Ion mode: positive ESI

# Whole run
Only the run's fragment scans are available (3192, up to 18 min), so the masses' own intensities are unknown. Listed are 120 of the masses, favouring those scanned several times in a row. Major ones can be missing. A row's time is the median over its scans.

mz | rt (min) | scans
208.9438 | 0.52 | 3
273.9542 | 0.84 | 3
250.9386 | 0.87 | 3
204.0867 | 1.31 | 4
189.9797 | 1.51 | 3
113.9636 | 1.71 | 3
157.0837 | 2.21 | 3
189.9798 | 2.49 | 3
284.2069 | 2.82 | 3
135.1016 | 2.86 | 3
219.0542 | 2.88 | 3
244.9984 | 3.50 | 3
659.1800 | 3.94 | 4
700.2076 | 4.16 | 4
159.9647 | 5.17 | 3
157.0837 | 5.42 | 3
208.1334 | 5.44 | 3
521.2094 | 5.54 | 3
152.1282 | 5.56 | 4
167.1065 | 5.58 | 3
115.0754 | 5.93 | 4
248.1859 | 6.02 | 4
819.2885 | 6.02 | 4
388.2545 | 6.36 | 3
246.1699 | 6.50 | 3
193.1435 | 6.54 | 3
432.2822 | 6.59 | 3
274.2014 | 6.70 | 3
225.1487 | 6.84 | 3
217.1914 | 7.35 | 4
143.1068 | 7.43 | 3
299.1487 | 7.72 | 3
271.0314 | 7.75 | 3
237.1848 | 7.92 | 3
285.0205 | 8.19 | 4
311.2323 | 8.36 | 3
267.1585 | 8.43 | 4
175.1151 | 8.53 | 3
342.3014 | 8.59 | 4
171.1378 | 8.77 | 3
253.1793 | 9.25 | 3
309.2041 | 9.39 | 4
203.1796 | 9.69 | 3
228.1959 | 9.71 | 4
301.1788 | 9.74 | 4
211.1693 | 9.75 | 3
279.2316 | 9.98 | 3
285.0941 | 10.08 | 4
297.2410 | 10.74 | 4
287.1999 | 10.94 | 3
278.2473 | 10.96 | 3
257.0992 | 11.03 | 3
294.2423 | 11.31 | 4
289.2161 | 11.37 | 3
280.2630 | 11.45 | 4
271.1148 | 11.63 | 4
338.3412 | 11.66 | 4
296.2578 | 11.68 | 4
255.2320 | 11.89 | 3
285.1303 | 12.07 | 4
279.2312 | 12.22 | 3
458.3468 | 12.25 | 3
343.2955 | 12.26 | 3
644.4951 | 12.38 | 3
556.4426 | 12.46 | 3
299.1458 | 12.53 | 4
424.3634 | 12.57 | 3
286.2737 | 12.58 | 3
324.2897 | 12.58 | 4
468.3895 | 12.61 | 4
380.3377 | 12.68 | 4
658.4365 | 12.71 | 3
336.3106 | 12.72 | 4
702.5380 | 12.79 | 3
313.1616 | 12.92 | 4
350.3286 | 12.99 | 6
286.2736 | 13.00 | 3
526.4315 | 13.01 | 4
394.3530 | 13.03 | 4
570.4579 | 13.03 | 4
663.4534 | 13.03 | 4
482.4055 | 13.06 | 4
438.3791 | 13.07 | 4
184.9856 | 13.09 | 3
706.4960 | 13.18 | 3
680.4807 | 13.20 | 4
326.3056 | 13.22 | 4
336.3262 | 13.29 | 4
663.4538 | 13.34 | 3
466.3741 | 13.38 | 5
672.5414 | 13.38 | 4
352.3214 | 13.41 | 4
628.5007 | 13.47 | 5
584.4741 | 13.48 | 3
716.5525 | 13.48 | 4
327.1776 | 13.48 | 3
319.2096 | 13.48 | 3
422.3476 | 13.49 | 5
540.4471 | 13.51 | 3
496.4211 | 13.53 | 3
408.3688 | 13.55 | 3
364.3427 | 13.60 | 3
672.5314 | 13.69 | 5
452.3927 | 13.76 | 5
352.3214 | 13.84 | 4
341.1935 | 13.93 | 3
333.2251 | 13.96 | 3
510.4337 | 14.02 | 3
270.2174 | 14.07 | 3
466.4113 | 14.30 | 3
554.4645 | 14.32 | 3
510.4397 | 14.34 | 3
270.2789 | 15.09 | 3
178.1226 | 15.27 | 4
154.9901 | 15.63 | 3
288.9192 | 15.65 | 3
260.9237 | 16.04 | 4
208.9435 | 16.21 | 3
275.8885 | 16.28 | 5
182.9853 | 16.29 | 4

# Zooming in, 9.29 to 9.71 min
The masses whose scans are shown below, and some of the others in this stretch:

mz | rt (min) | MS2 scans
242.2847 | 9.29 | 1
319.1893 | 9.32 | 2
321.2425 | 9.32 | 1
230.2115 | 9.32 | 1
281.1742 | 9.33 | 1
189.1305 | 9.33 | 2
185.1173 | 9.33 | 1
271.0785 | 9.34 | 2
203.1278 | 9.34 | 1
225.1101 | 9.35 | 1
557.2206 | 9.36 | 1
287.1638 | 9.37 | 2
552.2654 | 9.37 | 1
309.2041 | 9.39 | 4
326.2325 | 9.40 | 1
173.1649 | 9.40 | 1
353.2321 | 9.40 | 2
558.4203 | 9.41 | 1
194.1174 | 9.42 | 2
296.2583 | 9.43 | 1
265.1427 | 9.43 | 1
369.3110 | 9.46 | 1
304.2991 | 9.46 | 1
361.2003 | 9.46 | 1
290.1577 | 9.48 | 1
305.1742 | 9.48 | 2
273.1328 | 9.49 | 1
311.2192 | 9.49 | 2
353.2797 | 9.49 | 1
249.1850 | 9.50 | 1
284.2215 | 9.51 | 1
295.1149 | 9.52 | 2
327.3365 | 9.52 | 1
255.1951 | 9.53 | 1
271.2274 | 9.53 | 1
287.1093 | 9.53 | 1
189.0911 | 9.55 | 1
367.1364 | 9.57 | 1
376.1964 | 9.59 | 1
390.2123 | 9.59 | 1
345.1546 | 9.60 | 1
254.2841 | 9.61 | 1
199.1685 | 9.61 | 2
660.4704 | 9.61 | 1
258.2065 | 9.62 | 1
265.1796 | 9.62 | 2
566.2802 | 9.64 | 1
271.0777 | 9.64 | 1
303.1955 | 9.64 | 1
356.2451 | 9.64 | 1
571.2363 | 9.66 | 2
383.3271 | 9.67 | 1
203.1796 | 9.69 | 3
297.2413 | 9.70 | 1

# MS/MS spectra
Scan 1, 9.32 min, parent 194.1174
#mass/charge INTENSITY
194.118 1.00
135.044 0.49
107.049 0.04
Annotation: Composition C11H16NO2+; not identified further. Confidence 0.99.
Peaks:
194.118 C11H16NO2+ (precursor)
135.044 C8H7O2+
107.049 C7H7O+

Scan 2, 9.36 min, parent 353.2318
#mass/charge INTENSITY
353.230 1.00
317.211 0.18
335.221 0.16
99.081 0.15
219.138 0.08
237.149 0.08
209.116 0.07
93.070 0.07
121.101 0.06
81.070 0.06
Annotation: Composition C20H33O5+; not identified further. Confidence 1.00.
Peaks:
353.230 C20H33O5+ (precursor)
335.221 C20H31O4+
317.211 C20H29O3+
237.149 C14H21O3+
219.138 C14H19O2+
209.116 C12H17O3+
121.101 C9H13+
99.081 C6H11O+
93.070 C7H9+
81.070 C6H9+

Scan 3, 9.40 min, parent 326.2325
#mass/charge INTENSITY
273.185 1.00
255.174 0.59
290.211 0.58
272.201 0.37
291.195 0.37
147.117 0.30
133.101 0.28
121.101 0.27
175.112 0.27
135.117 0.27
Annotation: Composition C18H32NO4+; not identified further. Confidence 0.99.
Peaks:
291.195 C18H27O3+
290.211 C18H28NO2+
273.185 C18H25O2+
272.201 C18H26NO+
255.174 C18H23O+
175.112 C12H15O+
147.117 C11H15+
135.117 C10H15+
133.101 C10H13+
121.101 C9H13+

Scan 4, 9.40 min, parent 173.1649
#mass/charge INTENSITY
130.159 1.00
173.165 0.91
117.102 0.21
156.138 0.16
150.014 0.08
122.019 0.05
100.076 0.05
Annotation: [M+H]+ of C9H20N2O; best candidate, uncertain: 1,1-dibutylurea, CCCCN(CCCC)C(N)=O. Confidence 0.53. Class: Organic carbonic acids and derivatives.
Peaks:
173.165 C9H21N2O+ (precursor)
156.138 C9H18NO+
130.159 C8H20N+
117.102 C5H13N2O+
100.076 C5H10NO+
Structure candidates for C9H20N2O [M+H]+, most likely first:
1,1-dibutylurea, CCCCN(CCCC)C(N)=O: 53%
not listed: 47%

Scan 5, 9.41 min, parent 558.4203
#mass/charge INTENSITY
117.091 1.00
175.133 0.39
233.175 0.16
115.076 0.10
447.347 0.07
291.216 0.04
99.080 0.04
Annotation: [M+NH4]+ of C27H56O10; best candidate, uncertain: PPG (9), CC(O)COC(C)COC(C)COC(C)COC(C)COC(C)COC(C)COC(C)COC(C)CO. Confidence 0.67. Class: Organooxygen compounds.
Peaks:
291.216 C15H31O5+
233.175 C12H25O4+
175.133 C9H19O3+
117.091 C6H13O2+
115.076 C6H11O2+
99.080 C6H11O+
Structure candidates for C27H56O10 [M+NH4]+, most likely first:
PPG (9), CC(O)COC(C)COC(C)COC(C)COC(C)COC(C)COC(C)COC(C)COC(C)CO: 67%
not listed: 33%

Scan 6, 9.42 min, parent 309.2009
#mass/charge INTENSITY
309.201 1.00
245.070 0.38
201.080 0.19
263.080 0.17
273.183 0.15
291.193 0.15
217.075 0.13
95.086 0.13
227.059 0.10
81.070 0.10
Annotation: By mass alone: 95.086 C7H11+, 81.070 C6H9+. No formula scored well. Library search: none.

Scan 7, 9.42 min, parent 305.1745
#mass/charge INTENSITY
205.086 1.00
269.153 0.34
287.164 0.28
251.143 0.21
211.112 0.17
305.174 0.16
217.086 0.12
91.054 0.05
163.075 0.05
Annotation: Composition C18H25O4+; not identified further. Confidence 1.00.
Peaks:
305.174 C18H25O4+ (precursor)
287.164 C18H23O3+
269.153 C18H21O2+
251.143 C18H19O+
217.086 C13H13O3+
211.112 C15H15O+
205.086 C12H13O3+
163.075 C10H11O2+
91.054 C7H7+

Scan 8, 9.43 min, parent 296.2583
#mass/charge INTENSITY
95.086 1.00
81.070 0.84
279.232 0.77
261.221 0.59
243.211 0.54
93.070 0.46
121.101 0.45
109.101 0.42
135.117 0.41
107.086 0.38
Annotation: Composition C18H34NO2+; not identified further. Confidence 1.00.
Peaks:
279.232 C18H31O2+
261.221 C18H29O+
243.211 C18H27+
135.117 C10H15+
121.101 C9H13+
109.101 C8H13+
107.086 C8H11+
95.086 C7H11+
93.070 C7H9+
81.070 C6H9+

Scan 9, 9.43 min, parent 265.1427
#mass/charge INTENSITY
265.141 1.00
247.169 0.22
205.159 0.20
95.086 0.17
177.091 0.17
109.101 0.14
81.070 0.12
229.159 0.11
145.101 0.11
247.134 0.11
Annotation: By mass alone: 145.101 C11H13+, 109.101 C8H13+, 95.086 C7H11+, 81.070 C6H9+. No formula scored well. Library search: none.

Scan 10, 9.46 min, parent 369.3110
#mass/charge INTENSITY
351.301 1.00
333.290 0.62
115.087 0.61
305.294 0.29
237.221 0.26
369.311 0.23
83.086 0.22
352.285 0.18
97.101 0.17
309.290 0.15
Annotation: Likely the lipid FA 16:1 amide of ornithine (C21H40N2O3, [M+H]+). Confidence 0.83.
Peaks:
369.311 C21H41N2O3+ (precursor)
352.285 C21H38NO3+
351.301 C21H39N2O2+
333.290 C21H37N2O+
309.290 C19H37N2O+
305.294 C20H37N2+
237.221 C16H29O+
115.087 C5H11N2O+
97.101 C7H13+
83.086 C6H11+

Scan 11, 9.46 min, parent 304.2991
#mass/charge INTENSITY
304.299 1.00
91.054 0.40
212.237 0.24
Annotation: Composition C21H38N+; not identified further. Confidence 1.00. Class: Benzene and substituted derivatives.
Peaks:
304.299 C21H38N+ (precursor)
212.237 C14H30N+
91.054 C7H7+

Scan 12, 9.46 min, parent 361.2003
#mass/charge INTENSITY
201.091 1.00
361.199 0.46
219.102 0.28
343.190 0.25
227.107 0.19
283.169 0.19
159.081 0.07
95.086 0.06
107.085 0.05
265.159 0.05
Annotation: Composition C21H29O5+; not identified further. Confidence 1.00. Class: Prenol lipids.
Peaks:
361.199 C21H29O5+ (precursor)
343.190 C21H27O4+
283.169 C19H23O2+
265.159 C19H21O+
227.107 C15H15O2+
219.102 C13H15O3+
201.091 C13H13O2+
159.081 C11H11O+
107.085 C8H11+
95.086 C7H11+

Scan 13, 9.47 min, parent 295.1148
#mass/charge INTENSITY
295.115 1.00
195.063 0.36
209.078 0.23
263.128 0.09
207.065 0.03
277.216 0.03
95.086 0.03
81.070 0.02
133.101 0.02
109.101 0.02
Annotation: Ion C13H20NaO6+, likely [M+Na]+ of C13H20O6; structure open. Confidence 0.97.
Peaks:
295.115 C13H20NaO6+ (precursor)
209.078 C9H14NaO4+
207.065 C11H11O4+
195.063 C8H12NaO4+
133.101 C10H13+
109.101 C8H13+
95.086 C7H11+
81.070 C6H9+

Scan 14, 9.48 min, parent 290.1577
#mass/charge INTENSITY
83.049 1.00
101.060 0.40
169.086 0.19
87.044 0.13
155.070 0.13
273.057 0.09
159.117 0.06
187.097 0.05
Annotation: By mass alone: 159.117 C12H15+, 87.044 C4H7O2+, 83.049 C5H7O+. No formula scored well. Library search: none.

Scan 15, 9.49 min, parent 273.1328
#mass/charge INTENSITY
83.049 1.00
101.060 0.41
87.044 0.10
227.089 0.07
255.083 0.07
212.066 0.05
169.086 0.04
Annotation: Appears at about the same time as scan 13, and the two masses fit one molecule, C13H20O6, as [M+Na]+ there and [M+H]+ here. That would make the ion C13H21O6+.
Peaks:
169.086 C9H13O3+
101.060 C5H9O2+
87.044 C4H7O2+
83.049 C5H7O+
Structure candidates for C13H20O6 [M+H]+, most likely first:
CC1CCC(=O)OC(C)CC(=O)OC(C)CC(=O)O1 (in silico): 16%
CCC1CC(=O)OC(C)CC(=O)OC(C)CC(=O)O1: 8%
not listed: 76%

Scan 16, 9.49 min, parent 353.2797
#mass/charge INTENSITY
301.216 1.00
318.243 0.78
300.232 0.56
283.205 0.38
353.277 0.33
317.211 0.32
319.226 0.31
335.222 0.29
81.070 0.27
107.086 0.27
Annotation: Precursor loses H2O + NH3 to 318.243. By mass alone: 107.086 C8H11+, 81.070 C6H9+. Tentative formulas, best first: C20H37N2O3+, score 0.39. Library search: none.

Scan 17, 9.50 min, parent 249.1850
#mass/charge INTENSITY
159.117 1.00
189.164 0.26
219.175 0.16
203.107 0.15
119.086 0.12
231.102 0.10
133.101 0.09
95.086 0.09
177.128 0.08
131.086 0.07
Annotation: Composition C16H25O2+; not identified further. Confidence 1.00.
Peaks:
219.175 C15H23O+
189.164 C14H21+
177.128 C12H17O+
159.117 C12H15+
133.101 C10H13+
131.086 C10H11+
119.086 C9H11+
95.086 C7H11+

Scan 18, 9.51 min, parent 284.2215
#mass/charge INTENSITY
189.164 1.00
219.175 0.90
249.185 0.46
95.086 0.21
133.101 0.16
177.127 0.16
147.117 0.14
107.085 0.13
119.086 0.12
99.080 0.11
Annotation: Composition C16H30NO3+; not identified further. Confidence 0.95.
Peaks:
249.185 C16H25O2+
219.175 C15H23O+
189.164 C14H21+
147.117 C11H15+
133.101 C10H13+
119.086 C9H11+
107.085 C8H11+
99.080 C6H11O+
95.086 C7H11+

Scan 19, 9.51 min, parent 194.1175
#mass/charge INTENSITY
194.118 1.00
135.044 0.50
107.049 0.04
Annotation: Composition C11H16NO2+; not identified further. Confidence 0.99.
Peaks:
194.118 C11H16NO2+ (precursor)
135.044 C8H7O2+
107.049 C7H7O+

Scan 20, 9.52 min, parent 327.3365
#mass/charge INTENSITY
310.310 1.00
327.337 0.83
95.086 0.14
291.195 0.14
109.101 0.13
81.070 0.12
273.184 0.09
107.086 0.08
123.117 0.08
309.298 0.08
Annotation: Ion C20H43N2O+, likely [M+H]+ of C20H42N2O; structure open. Confidence 0.90. Class: Fatty Acyls.
Peaks:
327.337 C20H43N2O+ (precursor)
310.310 C20H40NO+
123.117 C9H15+
109.101 C8H13+
107.086 C8H11+
95.086 C7H11+
81.070 C6H9+

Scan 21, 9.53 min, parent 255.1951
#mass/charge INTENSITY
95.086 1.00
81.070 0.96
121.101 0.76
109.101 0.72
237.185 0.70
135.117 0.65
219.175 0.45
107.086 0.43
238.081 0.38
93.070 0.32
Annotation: Composition C15H27O3+; not identified further. Confidence 1.00.
Peaks:
237.185 C15H25O2+
219.175 C15H23O+
135.117 C10H15+
121.101 C9H13+
109.101 C8H13+
107.086 C8H11+
95.086 C7H11+
93.070 C7H9+
81.070 C6H9+

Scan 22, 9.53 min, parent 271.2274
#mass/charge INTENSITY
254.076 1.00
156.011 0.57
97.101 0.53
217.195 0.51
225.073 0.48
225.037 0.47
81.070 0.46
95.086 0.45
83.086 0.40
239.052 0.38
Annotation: Composition C16H31O3+; not identified further. Confidence 0.99.
Peaks:
217.195 C16H25+
97.101 C7H13+
95.086 C7H11+
83.086 C6H11+
81.070 C6H9+

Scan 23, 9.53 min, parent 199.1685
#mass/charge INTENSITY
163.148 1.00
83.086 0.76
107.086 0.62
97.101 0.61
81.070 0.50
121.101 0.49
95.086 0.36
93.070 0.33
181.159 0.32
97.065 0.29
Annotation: [M+H]+ of C12H22O2; best candidate, uncertain: 5-Dodecanolide, CCCCCCCC1CCCC(=O)O1. Confidence 0.69. Class: Lactones.
Peaks:
181.159 C12H21O+
163.148 C12H19+
121.101 C9H13+
107.086 C8H11+
97.101 C7H13+
97.065 C6H9O+
95.086 C7H11+
93.070 C7H9+
83.086 C6H11+
81.070 C6H9+
Structure candidates for C12H22O2 [M+H]+, most likely first:
5-Dodecanolide, CCCCCCCC1CCCC(=O)O1: 69%
gamma-Dodecalactone, CCCCCCCCC1CCC(=O)O1: 5%
7-Hexyloxepan-2-one, CCCCCCC1CCCCC(=O)O1: 5%
not listed: 21%

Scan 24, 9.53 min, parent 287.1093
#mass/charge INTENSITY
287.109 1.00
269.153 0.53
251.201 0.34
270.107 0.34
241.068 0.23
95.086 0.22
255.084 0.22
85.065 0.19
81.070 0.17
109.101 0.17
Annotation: Precursor loses CH4O to 255.084, C2H6O to 241.068. By mass alone: 109.101 C8H13+, 95.086 C7H11+, 81.070 C6H9+. No formula scored well. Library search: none.

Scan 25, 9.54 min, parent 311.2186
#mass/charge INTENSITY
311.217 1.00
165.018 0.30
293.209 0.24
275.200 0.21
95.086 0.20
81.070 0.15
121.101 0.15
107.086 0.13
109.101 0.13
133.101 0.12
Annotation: Precursor loses H2O to 293.209. By mass alone: 109.101 C8H13+, 107.086 C8H11+, 95.086 C7H11+, 81.070 C6H9+. No formula scored well. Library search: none.

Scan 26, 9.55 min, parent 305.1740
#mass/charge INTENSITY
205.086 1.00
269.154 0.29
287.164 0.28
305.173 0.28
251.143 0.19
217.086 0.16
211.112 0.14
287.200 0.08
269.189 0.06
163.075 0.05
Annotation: Composition C18H25O4+; not identified further. Confidence 1.00.
Peaks:
305.173 C18H25O4+ (precursor)
287.164 C18H23O3+
269.154 C18H21O2+
251.143 C18H19O+
217.086 C13H13O3+
211.112 C15H15O+
205.086 C12H13O3+
163.075 C10H11O2+

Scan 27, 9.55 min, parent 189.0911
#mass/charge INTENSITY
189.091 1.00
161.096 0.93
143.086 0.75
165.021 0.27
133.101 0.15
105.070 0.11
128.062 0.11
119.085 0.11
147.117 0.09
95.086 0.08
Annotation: Composition C12H13O2+; not identified further. Confidence 1.00.
Peaks:
189.091 C12H13O2+ (precursor)
161.096 C11H13O+
143.086 C11H11+
133.101 C10H13+
128.062 C10H8+•
119.085 C9H11+
105.070 C8H9+

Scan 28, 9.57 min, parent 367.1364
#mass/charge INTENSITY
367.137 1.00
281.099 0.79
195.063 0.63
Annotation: Composition C16H24NaO8+; not identified further. Confidence 0.97.
Peaks:
367.137 C16H24NaO8+ (precursor)
281.099 C12H18NaO6+
195.063 C8H12NaO4+

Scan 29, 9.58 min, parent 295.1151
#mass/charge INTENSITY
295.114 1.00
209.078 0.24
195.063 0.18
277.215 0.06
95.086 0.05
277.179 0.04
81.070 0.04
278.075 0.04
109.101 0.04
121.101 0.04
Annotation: Ion C13H20NaO6+, likely [M+Na]+ of C13H20O6; structure open. Confidence 0.98.
Peaks:
295.114 C13H20NaO6+ (precursor)
209.078 C9H14NaO4+
195.063 C8H12NaO4+
121.101 C9H13+
109.101 C8H13+
95.086 C7H11+
81.070 C6H9+

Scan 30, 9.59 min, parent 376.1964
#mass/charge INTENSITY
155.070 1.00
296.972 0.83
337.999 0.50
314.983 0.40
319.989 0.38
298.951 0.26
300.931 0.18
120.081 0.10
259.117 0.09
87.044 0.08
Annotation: By mass alone: 120.081 C8H10N+, 87.044 C4H7O2+. No formula scored well. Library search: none.

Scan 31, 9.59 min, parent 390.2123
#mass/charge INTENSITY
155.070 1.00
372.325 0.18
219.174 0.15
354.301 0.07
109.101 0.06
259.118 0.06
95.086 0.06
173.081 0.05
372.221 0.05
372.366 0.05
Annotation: Ion C18H32NO8+, likely [M+NH4]+ of C18H28O8; structure open. This scan alone may not settle the call. Confidence 0.80.
Peaks:
259.118 C12H19O6+
219.174 C15H23O+
173.081 C8H13O4+
155.070 C8H11O3+
109.101 C8H13+
95.086 C7H11+
Structure candidates for C18H28O8 [M+NH4]+, most likely first:
CC1CCCC(=O)OC(C)CC(=O)OC(C)CC(=O)OC(C)CC(=O)O1 (in silico): 9%
CCCC1CC(=O)OC(C)CC(=O)OC(C)CC(=O)OC(C)CC(=O)O1 (in silico): 4%
not listed: 87%

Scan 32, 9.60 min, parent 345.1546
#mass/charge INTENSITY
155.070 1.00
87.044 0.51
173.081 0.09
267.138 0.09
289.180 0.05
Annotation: Composition C16H25O8+; not identified further. Confidence 0.96.
Peaks:
173.081 C8H13O4+
155.070 C8H11O3+
87.044 C4H7O2+

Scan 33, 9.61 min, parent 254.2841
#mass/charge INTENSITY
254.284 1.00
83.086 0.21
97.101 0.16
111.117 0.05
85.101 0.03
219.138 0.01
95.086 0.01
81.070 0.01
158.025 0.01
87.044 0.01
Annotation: Composition C17H36N+; not identified further. Confidence 1.00.
Peaks:
254.284 C17H36N+ (precursor)
111.117 C8H15+
97.101 C7H13+
95.086 C7H11+
85.101 C6H13+
83.086 C6H11+
81.070 C6H9+

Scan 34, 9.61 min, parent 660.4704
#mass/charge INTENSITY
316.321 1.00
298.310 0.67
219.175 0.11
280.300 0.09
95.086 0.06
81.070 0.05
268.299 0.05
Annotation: By mass alone: 95.086 C7H11+. Tentative formulas, best first: C35H66NO10+, score 0.19. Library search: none.

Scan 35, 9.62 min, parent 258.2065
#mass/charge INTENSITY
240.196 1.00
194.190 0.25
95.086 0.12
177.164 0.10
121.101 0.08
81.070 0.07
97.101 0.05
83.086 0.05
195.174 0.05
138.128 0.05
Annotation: Ion C14H28NO3+, likely [M+H]+ of C14H27NO3; structure open. Confidence 1.00. Class: Fatty Acyls.
Peaks:
240.196 C14H26NO2+
195.174 C13H23O+
194.190 C13H24N+
177.164 C13H21+
138.128 C9H16N+
121.101 C9H13+
97.101 C7H13+
95.086 C7H11+
83.086 C6H11+
81.070 C6H9+
Structure candidates for C14H27NO3 [M+H]+, most likely first:
14-amino-14-oxotetradecanoic acid, NC(=O)CCCCCCCCCCCCC(=O)O (in silico): 12%
14-amino-7-oxotetradecanoic acid, NCCCCCCCC(=O)CCCCCC(=O)O: 6%
not listed: 82%

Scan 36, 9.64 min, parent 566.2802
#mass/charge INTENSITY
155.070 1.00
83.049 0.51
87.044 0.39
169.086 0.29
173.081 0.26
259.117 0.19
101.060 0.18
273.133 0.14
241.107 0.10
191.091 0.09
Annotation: Ion C25H44NO13+, likely [M+NH4]+ of C25H40O13; structure open. Confidence 1.00. Class: Carboxylic acids and derivatives.
Peaks:
273.133 C13H21O6+
259.117 C12H19O6+
241.107 C12H17O5+
191.091 C8H15O5+
173.081 C8H13O4+
169.086 C9H13O3+
155.070 C8H11O3+
101.060 C5H9O2+
87.044 C4H7O2+
83.049 C5H7O+

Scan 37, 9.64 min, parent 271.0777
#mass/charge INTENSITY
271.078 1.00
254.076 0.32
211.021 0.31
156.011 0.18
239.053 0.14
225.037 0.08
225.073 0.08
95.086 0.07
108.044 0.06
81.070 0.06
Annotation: Precursor loses CH4O to 239.053, CH2O2 to 225.073. By mass alone: 81.070 C6H9+. No formula scored well. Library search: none.

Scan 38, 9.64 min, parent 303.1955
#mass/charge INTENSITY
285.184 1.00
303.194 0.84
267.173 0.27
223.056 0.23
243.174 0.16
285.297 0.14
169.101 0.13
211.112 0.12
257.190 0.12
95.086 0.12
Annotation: Composition C19H27O3+; not identified further. Confidence 0.99.
Peaks:
303.194 C19H27O3+ (precursor)
285.184 C19H25O2+
267.173 C19H23O+
257.190 C18H25O+
243.174 C17H23O+
169.101 C13H13+
95.086 C7H11+

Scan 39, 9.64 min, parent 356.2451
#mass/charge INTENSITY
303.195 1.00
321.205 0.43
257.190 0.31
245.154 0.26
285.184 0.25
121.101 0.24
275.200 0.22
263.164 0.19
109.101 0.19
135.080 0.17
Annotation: Ion C19H34NO5+, likely [M+NH4]+ of C19H30O5; structure open. Confidence 0.98.
Peaks:
321.205 C19H29O4+
303.195 C19H27O3+
285.184 C19H25O2+
275.200 C18H27O2+
263.164 C16H23O3+
257.190 C18H25O+
245.154 C16H21O2+
135.080 C9H11O+
121.101 C9H13+
109.101 C8H13+

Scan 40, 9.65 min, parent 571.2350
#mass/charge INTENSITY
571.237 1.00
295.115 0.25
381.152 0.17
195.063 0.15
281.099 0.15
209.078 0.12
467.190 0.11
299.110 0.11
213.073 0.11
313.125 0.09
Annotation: Elutes with scan 36, and together they fit one molecule, C25H40O13, as [M+NH4]+ there and [M+Na]+ here. So this ion is probably C25H40NaO13+.
Peaks:
571.237 C25H40NaO13+ (precursor)
381.152 C17H26NaO8+
313.125 C13H22NaO7+
299.110 C12H20NaO7+
295.115 C13H20NaO6+
281.099 C12H18NaO6+
213.073 C8H14NaO5+
209.078 C9H14NaO4+
195.063 C8H12NaO4+
Structure candidates for C25H40O13 [M+Na]+, most likely first:
COC(=O)CC(C)OC(=O)CC(C)OC(=O)CC(C)OC(=O)CC(C)OC(=O)CC(C)OC(=O)CC(C)O (in silico): 8%
CCC(O)C(=O)OC(CC)C(=O)OC(CC)C(=O)OC(CC)C(=O)OC(CC)C(=O)OC(CC)C(=O)OC: 5%
not listed: 87%

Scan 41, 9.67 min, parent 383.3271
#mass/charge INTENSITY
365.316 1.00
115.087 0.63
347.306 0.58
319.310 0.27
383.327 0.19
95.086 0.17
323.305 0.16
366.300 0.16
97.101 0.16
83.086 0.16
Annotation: Likely the lipid FA 17:1 amide of ornithine (C22H42N2O3, [M+H]+). Confidence 0.73.
Peaks:
383.327 C22H43N2O3+ (precursor)
366.300 C22H40NO3+
365.316 C22H41N2O2+
347.306 C22H39N2O+
323.305 C20H39N2O+
319.310 C21H39N2+
115.087 C5H11N2O+
97.101 C7H13+
95.086 C7H11+
83.086 C6H11+

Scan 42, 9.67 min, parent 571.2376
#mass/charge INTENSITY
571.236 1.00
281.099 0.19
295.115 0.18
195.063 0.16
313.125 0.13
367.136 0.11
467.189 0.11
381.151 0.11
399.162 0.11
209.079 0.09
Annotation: Appears at about the same time as scan 36, and the two masses fit one molecule, C25H40O13, as [M+NH4]+ there and [M+Na]+ here. So this ion is probably C25H40NaO13+.
Peaks:
571.236 C25H40NaO13+ (precursor)
399.162 C17H28NaO9+
381.151 C17H26NaO8+
367.136 C16H24NaO8+
313.125 C13H22NaO7+
295.115 C13H20NaO6+
281.099 C12H18NaO6+
209.079 C9H14NaO4+
195.063 C8H12NaO4+
Structure candidates for C25H40O13 [M+Na]+, most likely first:
COC(=O)CC(C)OC(=O)CC(C)OC(=O)CC(C)OC(=O)CC(C)OC(=O)CC(C)OC(=O)CC(C)O (in silico): 8%
CCC(O)C(=O)OC(CC)C(=O)OC(CC)C(=O)OC(CC)C(=O)OC(CC)C(=O)OC(CC)C(=O)OC: 5%
not listed: 87%

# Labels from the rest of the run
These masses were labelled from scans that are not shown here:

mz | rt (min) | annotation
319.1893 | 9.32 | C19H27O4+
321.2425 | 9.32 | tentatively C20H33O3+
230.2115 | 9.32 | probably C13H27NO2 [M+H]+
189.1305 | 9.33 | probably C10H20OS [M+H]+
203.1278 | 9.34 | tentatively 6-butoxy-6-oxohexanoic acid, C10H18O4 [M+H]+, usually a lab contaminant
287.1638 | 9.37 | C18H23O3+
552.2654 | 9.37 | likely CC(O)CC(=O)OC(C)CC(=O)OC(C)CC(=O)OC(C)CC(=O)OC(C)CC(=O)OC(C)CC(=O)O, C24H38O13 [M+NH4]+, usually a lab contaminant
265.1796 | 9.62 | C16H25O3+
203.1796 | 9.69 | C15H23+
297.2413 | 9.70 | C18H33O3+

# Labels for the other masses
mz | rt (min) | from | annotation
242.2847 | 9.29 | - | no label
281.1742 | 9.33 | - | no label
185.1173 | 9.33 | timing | probably [M+H-H2O]+ of the molecule that gives 203.1278 (tentatively 6-butoxy-6-oxohexanoic acid), usually a lab contaminant
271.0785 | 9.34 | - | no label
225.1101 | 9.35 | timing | probably [M+Na]+ of the molecule that gives 203.1278 (tentatively 6-butoxy-6-oxohexanoic acid), usually a lab contaminant
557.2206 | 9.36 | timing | probably [M+Na]+ of the molecule that gives 552.2654 (C24H38O13), usually a lab contaminant
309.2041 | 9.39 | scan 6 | no label
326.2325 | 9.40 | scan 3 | C18H32NO4+
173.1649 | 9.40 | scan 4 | tentatively 1,1-dibutylurea, C9H20N2O [M+H]+
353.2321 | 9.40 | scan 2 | C20H33O5+
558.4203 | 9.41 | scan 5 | tentatively PPG (9), C27H56O10 [M+NH4]+, usually a lab contaminant
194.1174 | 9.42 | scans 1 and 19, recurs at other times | C11H16NO2+ (perhaps background, or a peak's tail)
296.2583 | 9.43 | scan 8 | C18H34NO2+
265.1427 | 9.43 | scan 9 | no label
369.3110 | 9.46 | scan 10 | likely FA 16:1 amide of ornithine, C21H40N2O3 [M+H]+
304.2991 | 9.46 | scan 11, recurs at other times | C21H38N+ (perhaps background, or a peak's tail)
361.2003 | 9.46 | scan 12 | C21H29O5+
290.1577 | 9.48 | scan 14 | no label
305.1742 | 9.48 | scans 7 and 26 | C18H25O4+
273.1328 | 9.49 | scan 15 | probably C13H20O6 [M+H]+
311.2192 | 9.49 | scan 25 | no label
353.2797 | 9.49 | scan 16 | no label
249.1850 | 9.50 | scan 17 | C16H25O2+
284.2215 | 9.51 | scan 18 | C16H30NO3+
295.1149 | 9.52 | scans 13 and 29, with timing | probably [M+Na]+ of the molecule that gives 273.1328 (C13H20O6)
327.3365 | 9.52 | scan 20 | probably C20H42N2O [M+H]+
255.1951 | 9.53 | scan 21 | C15H27O3+
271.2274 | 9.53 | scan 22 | C16H31O3+
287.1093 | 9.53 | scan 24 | no label
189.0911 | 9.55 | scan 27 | C12H13O2+
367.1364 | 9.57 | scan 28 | C16H24NaO8+
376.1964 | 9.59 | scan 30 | no label
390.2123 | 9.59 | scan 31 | probably C18H28O8 [M+NH4]+
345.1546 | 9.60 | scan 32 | C16H25O8+
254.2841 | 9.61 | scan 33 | C17H36N+
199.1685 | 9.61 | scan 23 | tentatively 5-Dodecanolide, C12H22O2 [M+H]+
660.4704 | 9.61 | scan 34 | no label
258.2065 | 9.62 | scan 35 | probably C14H27NO3 [M+H]+
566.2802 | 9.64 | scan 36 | probably C25H40O13 [M+NH4]+
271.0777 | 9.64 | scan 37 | no label
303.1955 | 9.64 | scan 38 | C19H27O3+
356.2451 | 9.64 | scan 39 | probably C19H30O5 [M+NH4]+
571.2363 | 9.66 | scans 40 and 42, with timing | probably [M+Na]+ of the molecule that gives 566.2802 (C25H40O13)
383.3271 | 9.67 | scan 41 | likely FA 17:1 amide of ornithine, C22H42N2O3 [M+H]+

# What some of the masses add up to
- At 9.34 min, 3 masses probably come from one molecule, tentatively 6-butoxy-6-oxohexanoic acid (C10H18O4), usually a lab contaminant: 203.1278 [M+H]+, 225.1101 [M+Na]+ and 185.1173 [M+H-H2O]+.
- At 9.37 min, 2 masses probably come from one molecule, likely CC(O)CC(=O)OC(C)CC(=O)OC(C)CC(=O)OC(C)CC(=O)OC(C)CC(=O)OC(C)CC(=O)O (C24H38O13), usually a lab contaminant: 552.2654 [M+NH4]+ and 557.2206 [M+Na]+.
- At 9.49 min, 2 masses probably come from one molecule, C13H20O6: 273.1328 [M+H]+ and 295.1149 [M+Na]+.
- At 9.64 min, 2 masses probably come from one molecule, C25H40O13: 566.2802 [M+NH4]+ and 571.2363 [M+Na]+.